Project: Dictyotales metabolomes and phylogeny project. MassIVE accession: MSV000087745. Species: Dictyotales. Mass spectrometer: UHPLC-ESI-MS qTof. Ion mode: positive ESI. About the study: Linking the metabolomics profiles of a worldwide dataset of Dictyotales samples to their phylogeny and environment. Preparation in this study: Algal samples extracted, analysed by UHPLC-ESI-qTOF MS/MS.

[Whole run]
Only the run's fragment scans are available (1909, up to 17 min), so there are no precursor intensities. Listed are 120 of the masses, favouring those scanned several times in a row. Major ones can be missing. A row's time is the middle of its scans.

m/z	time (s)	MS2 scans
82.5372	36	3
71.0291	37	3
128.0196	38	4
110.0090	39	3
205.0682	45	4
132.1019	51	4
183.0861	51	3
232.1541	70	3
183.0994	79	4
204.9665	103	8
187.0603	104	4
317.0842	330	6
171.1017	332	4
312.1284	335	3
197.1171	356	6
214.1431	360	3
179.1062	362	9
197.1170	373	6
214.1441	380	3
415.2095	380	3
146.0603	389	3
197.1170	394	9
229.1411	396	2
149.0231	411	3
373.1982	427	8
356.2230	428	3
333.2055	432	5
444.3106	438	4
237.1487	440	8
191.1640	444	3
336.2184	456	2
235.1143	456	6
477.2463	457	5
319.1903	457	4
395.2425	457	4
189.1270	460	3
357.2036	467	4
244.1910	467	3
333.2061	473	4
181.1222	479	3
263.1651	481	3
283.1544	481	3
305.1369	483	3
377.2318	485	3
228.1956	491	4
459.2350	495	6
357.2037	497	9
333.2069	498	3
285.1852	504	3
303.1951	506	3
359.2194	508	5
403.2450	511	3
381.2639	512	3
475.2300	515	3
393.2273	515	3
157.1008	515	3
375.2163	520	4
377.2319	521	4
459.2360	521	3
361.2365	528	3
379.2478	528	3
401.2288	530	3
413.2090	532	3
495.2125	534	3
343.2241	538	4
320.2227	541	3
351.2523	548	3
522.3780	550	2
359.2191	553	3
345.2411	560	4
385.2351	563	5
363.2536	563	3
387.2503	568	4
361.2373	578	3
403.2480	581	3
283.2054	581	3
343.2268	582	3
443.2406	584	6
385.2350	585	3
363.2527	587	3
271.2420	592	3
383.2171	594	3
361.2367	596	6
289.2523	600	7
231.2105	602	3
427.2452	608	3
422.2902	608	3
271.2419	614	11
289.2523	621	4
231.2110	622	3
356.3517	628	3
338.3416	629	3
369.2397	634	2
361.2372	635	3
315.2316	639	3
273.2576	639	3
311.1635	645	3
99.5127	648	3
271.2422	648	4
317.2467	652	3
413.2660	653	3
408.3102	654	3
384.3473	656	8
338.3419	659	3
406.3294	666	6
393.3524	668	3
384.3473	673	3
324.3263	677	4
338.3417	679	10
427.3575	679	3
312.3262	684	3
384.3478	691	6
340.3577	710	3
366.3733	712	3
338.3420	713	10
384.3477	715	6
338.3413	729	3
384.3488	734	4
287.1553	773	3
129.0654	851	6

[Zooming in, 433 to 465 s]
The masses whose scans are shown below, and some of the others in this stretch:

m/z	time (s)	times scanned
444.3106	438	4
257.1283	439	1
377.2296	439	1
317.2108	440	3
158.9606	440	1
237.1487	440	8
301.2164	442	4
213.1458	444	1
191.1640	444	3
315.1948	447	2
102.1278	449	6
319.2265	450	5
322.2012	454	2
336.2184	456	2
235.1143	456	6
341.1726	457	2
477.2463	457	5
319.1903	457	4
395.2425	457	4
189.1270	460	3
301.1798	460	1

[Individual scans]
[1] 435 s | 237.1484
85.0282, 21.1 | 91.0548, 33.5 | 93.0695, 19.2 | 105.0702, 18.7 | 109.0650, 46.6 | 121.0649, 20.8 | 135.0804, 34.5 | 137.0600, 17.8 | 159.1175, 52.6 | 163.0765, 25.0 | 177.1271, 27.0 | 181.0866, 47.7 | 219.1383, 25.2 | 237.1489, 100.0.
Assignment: Composition C14H21O3+; not identified further.
Peaks:
85.0282 = C4H5O2+
91.0548 = C7H7+
93.0695 = C7H9+
105.0702 = C8H9+
109.0650 = C7H9O+
121.0649 = C8H9O+
135.0804 = C9H11O+
137.0600 = C8H9O2+
159.1175 = C12H15+
177.1271 = C12H17O+
181.0866 = C10H13O3+
219.1383 = C14H19O2+
237.1489 = C14H21O3+ precursor

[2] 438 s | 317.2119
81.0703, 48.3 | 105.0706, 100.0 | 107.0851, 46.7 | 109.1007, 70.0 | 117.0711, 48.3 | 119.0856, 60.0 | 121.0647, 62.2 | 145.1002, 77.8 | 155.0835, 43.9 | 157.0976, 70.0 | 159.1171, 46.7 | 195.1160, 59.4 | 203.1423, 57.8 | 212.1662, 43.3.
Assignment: Likely formula C20H28O3 ([M+H]+, ion C20H29O3+).

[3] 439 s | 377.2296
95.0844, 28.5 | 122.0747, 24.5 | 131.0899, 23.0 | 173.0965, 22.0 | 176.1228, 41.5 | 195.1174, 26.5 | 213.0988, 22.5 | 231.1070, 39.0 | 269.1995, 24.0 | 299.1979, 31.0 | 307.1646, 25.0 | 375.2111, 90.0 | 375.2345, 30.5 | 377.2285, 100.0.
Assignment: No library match. No formula scored well.

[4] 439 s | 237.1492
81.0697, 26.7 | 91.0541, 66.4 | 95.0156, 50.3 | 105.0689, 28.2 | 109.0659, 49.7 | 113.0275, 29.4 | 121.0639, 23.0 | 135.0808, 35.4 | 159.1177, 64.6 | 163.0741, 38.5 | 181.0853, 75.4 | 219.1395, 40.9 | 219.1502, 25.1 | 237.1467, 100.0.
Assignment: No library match. Tentative formulas, best first: C14H21O3+, score 0.51. Under C14H21O3+: peaks explained: 181.0853 C10H13O3+, 159.1177 C12H15+, 135.0808 C9H11O+, 121.0639 C8H9O+, 105.0689 C8H9+, 91.0541 C7H7+, 81.0697 C6H9+. Losses from the precursor: H2O to 219.1395.

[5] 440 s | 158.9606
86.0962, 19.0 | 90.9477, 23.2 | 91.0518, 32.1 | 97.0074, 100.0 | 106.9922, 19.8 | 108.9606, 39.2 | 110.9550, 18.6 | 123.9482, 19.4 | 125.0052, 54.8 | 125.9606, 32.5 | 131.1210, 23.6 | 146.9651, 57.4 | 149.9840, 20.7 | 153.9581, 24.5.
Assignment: Reads as inorganic or metal-containing ion. A better scan would help confirm this.

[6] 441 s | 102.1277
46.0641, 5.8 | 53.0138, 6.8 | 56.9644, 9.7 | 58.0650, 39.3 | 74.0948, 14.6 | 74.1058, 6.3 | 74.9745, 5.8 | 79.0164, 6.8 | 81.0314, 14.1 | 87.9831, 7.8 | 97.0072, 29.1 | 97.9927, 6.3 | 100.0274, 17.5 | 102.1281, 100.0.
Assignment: Likely formula C6H15N ([M+H]+, ion C6H16N+).

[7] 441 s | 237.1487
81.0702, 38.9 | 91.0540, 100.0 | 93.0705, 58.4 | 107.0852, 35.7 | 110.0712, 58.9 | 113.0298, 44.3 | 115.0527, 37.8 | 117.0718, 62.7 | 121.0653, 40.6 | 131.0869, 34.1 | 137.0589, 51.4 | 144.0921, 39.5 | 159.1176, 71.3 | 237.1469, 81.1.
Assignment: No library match. No formula scored well. Fragments with one fitting formula: 159.1176 C12H15+, 121.0653 C8H9O+, 107.0852 C8H11+, 93.0705 C7H9+, 91.0540 C7H7+, 81.0702 C6H9+. Often a marker: 91.0540 (benzyl or tropylium); isomers are possible.

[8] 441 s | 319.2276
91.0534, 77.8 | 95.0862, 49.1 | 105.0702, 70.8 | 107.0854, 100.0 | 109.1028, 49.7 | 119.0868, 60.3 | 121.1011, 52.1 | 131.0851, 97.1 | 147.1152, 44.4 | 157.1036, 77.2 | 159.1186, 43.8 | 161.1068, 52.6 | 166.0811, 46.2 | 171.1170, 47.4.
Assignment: Composition C20H31O3+; not identified further. Some main peaks are unassigned, so the spectrum may be mixed.

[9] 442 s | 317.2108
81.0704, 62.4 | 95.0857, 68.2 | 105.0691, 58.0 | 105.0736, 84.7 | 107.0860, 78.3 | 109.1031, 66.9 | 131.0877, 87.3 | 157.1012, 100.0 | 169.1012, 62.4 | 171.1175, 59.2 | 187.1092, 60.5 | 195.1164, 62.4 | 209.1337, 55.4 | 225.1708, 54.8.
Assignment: Composition C20H29O3+; not identified further.

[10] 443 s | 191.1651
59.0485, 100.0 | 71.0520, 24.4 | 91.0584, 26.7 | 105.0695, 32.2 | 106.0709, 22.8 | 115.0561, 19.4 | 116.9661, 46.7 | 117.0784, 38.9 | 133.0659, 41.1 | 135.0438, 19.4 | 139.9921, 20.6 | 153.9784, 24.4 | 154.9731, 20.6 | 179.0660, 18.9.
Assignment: Ion formula probably C10H23O3+. A better scan would help confirm this. Some main peaks are unassigned, so the spectrum may be mixed.

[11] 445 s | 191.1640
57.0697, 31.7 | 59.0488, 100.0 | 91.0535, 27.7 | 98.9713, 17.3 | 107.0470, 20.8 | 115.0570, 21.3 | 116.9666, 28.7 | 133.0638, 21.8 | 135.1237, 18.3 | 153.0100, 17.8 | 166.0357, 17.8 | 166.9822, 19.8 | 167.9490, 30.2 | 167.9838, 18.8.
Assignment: Likely formula C10H22O3 ([M+H]+, ion C10H23O3+). Some main peaks are unassigned, so the spectrum may be mixed.

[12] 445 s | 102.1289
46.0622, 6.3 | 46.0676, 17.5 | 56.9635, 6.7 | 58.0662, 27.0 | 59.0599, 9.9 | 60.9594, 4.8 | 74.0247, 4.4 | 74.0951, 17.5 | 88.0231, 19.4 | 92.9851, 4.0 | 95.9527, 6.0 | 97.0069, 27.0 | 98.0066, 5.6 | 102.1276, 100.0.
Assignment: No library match. No formula scored well. Losses from the precursor: C4H8 to 46.0676.

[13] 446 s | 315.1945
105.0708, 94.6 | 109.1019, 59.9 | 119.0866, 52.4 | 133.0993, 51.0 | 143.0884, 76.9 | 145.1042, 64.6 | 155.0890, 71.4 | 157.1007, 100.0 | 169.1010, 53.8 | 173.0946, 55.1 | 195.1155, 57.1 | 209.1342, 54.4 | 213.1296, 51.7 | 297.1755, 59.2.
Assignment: Composition C20H27O3+; not identified further.

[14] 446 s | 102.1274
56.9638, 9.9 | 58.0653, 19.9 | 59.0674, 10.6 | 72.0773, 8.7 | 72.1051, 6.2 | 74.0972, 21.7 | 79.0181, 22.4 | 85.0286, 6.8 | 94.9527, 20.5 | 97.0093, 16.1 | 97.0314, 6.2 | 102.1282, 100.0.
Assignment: Likely formula C6H15N ([M+H]+, ion C6H16N+).

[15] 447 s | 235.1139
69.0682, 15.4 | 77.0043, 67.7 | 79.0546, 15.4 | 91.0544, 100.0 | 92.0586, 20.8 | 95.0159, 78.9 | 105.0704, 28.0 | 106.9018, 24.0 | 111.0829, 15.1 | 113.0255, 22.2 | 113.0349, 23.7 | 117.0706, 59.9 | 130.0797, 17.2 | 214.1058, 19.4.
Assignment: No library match. No formula scored well. Fragments with one fitting formula: 117.0706 C9H9+, 105.0704 C8H9+, 91.0544 C7H7+, 79.0546 C6H7+. Often a marker: 91.0544 (benzyl or tropylium); isomers are possible.

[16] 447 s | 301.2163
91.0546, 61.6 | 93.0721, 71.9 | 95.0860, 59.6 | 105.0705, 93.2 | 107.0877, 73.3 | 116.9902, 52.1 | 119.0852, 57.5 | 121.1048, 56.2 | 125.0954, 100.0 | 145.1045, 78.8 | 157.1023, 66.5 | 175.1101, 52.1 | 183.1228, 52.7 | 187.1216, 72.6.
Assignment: Composition C20H29O2+; not identified further.

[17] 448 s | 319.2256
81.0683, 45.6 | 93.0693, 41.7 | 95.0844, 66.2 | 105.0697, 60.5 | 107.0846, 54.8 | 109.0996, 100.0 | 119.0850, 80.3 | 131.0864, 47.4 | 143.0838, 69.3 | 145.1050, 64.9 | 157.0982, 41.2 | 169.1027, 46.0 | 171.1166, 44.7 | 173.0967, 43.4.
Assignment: Likely formula C20H30O3 ([M+H]+, ion C20H31O3+).

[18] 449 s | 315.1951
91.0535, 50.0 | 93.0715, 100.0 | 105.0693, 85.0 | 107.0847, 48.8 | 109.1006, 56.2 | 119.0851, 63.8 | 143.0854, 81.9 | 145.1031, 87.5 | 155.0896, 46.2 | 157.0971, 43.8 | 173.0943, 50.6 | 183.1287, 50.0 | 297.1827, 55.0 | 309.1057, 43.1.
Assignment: Composition C20H27O3+; not identified further. Some main peaks are unassigned, so the spectrum may be mixed.

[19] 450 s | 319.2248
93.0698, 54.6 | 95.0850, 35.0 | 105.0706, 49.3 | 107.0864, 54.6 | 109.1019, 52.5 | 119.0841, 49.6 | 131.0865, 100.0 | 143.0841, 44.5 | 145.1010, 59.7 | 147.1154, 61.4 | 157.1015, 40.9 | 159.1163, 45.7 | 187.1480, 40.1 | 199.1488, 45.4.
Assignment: Composition C20H31O3+; not identified further.

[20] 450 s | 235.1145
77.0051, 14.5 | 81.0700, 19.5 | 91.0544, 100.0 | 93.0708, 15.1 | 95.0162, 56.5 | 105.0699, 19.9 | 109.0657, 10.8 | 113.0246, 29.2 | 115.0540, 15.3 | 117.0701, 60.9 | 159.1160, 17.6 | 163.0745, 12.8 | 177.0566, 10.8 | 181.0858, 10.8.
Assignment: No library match. No formula scored well. Fragments with one fitting formula: 159.1160 C12H15+, 117.0701 C9H9+, 115.0540 C9H7+, 105.0699 C8H9+, 93.0708 C7H9+, 91.0544 C7H7+, 81.0700 C6H9+. Often a marker: 91.0544 (benzyl or tropylium); isomers are possible.

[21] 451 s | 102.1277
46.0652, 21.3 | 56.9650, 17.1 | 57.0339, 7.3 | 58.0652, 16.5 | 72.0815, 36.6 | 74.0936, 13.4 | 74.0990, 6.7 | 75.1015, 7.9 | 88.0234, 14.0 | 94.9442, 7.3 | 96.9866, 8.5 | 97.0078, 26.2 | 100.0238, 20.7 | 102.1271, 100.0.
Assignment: Composition C6H16N+; not identified further. A better scan would help confirm this.

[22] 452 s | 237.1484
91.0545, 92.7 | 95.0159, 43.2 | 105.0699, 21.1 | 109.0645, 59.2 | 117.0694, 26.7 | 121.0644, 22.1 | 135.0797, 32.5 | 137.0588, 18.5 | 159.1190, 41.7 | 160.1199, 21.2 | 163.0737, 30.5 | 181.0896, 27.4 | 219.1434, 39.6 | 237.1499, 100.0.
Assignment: Likely formula C14H20O3 ([M+H]+, ion C14H21O3+).
Peaks:
91.0545 = C7H7+
105.0699 = C8H9+
109.0645 = C7H9O+
117.0694 = C9H9+
121.0644 = C8H9O+
135.0797 = C9H11O+
137.0588 = C8H9O2+
237.1499 = C14H21O3+ precursor

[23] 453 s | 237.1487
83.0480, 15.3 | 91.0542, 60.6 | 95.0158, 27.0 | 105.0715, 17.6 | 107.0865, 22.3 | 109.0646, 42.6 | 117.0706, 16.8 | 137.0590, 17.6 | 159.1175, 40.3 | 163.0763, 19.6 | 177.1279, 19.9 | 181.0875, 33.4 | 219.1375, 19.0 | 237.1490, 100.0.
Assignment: Likely formula C14H20O3 ([M+H]+, ion C14H21O3+).
Peaks:
91.0542 = C7H7+
109.0646 = C7H9O+
117.0706 = C9H9+
137.0590 = C8H9O2+
159.1175 = C12H15+
163.0763 = C10H11O2+
177.1279 = C12H17O+
219.1375 = C14H19O2+
237.1490 = C14H21O3+ precursor

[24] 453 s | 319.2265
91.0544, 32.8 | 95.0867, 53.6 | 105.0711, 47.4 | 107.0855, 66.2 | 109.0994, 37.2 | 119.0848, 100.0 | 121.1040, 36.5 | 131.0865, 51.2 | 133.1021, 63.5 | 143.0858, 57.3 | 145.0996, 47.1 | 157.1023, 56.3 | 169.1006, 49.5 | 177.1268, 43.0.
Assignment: Composition C20H31O3+; not identified further.

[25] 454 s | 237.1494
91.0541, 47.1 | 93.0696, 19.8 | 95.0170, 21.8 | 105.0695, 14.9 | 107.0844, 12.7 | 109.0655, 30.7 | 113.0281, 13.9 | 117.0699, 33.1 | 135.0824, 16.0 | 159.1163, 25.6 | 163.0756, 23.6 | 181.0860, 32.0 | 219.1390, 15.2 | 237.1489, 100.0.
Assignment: Likely formula C14H20O3 ([M+H]+, ion C14H21O3+). A better scan would help confirm this.
Peaks:
91.0541 = C7H7+
93.0696 = C7H9+
105.0695 = C8H9+
109.0655 = C7H9O+
117.0699 = C9H9+
159.1163 = C12H15+
163.0756 = C10H11O2+
181.0860 = C10H13O3+
219.1390 = C14H19O2+
237.1489 = C14H21O3+ precursor

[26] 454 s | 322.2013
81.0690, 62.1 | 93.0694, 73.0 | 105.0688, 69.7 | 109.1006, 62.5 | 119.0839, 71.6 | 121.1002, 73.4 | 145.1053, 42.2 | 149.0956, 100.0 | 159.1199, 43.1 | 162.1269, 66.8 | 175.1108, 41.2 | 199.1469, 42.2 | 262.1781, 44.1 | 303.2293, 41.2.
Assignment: Composition C18H28NO4+; not identified further.

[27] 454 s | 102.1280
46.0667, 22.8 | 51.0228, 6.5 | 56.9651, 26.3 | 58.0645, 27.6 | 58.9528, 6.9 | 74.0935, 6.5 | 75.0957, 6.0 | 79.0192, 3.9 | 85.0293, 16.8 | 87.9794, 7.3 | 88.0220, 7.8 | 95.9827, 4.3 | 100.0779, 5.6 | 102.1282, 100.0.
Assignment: Composition C6H16N+; not identified further. A better scan would help confirm this.

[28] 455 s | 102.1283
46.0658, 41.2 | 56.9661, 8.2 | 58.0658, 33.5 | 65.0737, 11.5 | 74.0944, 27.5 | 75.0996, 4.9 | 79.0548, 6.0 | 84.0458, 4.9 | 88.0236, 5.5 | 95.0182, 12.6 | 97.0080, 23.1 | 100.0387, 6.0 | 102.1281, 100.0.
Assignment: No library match. No formula scored well. Losses from the precursor: C4H8 to 46.0658. Fragments with one fitting formula: 58.0658 C3H8N+, 46.0658 C2H8N+.

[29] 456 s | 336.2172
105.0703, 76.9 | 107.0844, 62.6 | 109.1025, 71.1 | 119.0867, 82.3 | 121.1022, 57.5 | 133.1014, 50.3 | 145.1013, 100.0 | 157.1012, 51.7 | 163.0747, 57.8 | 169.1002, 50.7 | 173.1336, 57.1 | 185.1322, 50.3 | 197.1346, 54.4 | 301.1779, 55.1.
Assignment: Ion formula probably C19H30NO4+.

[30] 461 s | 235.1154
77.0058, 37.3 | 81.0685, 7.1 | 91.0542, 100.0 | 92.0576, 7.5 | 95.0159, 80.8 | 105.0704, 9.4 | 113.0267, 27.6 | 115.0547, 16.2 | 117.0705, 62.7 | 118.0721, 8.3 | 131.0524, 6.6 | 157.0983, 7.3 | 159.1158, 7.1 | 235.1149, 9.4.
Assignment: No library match. No formula scored well. Fragments with one fitting formula: 117.0705 C9H9+, 115.0547 C9H7+, 105.0704 C8H9+, 91.0542 C7H7+. Often a marker: 91.0542 (benzyl or tropylium); isomers are possible.

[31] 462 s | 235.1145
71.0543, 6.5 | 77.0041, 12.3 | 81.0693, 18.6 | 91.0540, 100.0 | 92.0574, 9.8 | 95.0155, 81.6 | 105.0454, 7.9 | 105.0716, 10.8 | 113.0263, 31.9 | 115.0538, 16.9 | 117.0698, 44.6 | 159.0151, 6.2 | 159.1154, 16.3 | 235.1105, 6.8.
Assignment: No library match. No formula scored well. Fragments with one fitting formula: 117.0698 C9H9+, 115.0538 C9H7+, 91.0540 C7H7+, 81.0693 C6H9+. Often a marker: 91.0540 (benzyl or tropylium); isomers are possible.

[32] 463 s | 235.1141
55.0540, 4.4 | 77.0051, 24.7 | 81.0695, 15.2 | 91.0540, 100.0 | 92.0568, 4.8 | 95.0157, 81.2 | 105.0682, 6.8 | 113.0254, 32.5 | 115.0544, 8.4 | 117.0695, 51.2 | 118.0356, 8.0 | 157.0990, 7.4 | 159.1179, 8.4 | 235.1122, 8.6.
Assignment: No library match. No formula scored well. Fragments with one fitting formula: 117.0695 C9H9+, 115.0544 C9H7+, 91.0540 C7H7+, 81.0695 C6H9+. Often a marker: 91.0540 (benzyl or tropylium); isomers are possible.

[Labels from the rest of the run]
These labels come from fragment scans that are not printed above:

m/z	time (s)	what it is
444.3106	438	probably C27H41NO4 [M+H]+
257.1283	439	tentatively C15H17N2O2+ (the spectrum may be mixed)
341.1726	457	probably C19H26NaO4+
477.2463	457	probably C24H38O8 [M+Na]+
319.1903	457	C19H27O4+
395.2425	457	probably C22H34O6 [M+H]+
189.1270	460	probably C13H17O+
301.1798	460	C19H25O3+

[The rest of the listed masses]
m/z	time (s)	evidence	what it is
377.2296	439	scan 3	unassigned
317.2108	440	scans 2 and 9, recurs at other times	probably C20H28O3 [M+H]+ (perhaps background, or a peak's tail)
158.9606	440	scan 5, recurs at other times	probably an inorganic or metal-containing ion (perhaps background, or a peak's tail)
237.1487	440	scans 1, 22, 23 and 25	probably C14H20O3 [M+H]+
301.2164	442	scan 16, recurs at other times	probably C20H29O2+ (perhaps background, or a peak's tail)
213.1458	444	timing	probably [M+Na]+ of the molecule that gives 191.1640 (C10H22O3)
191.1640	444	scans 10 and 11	probably C10H22O3 [M+H]+ (the spectrum may be mixed)
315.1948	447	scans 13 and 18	probably C20H27O3+
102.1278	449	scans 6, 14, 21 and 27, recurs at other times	probably C6H15N [M+H]+ (perhaps background, or a peak's tail)
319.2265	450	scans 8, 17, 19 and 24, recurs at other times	probably C20H30O3 [M+H]+ (perhaps background, or a peak's tail)
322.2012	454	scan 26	probably C18H28NO4+
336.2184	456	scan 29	tentatively C19H30NO4+
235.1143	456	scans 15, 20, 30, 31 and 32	unassigned

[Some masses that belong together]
- At 444 s, 2 masses probably come from one molecule, C10H22O3: 191.1640 [M+H]+ and 213.1458 [M+Na]+.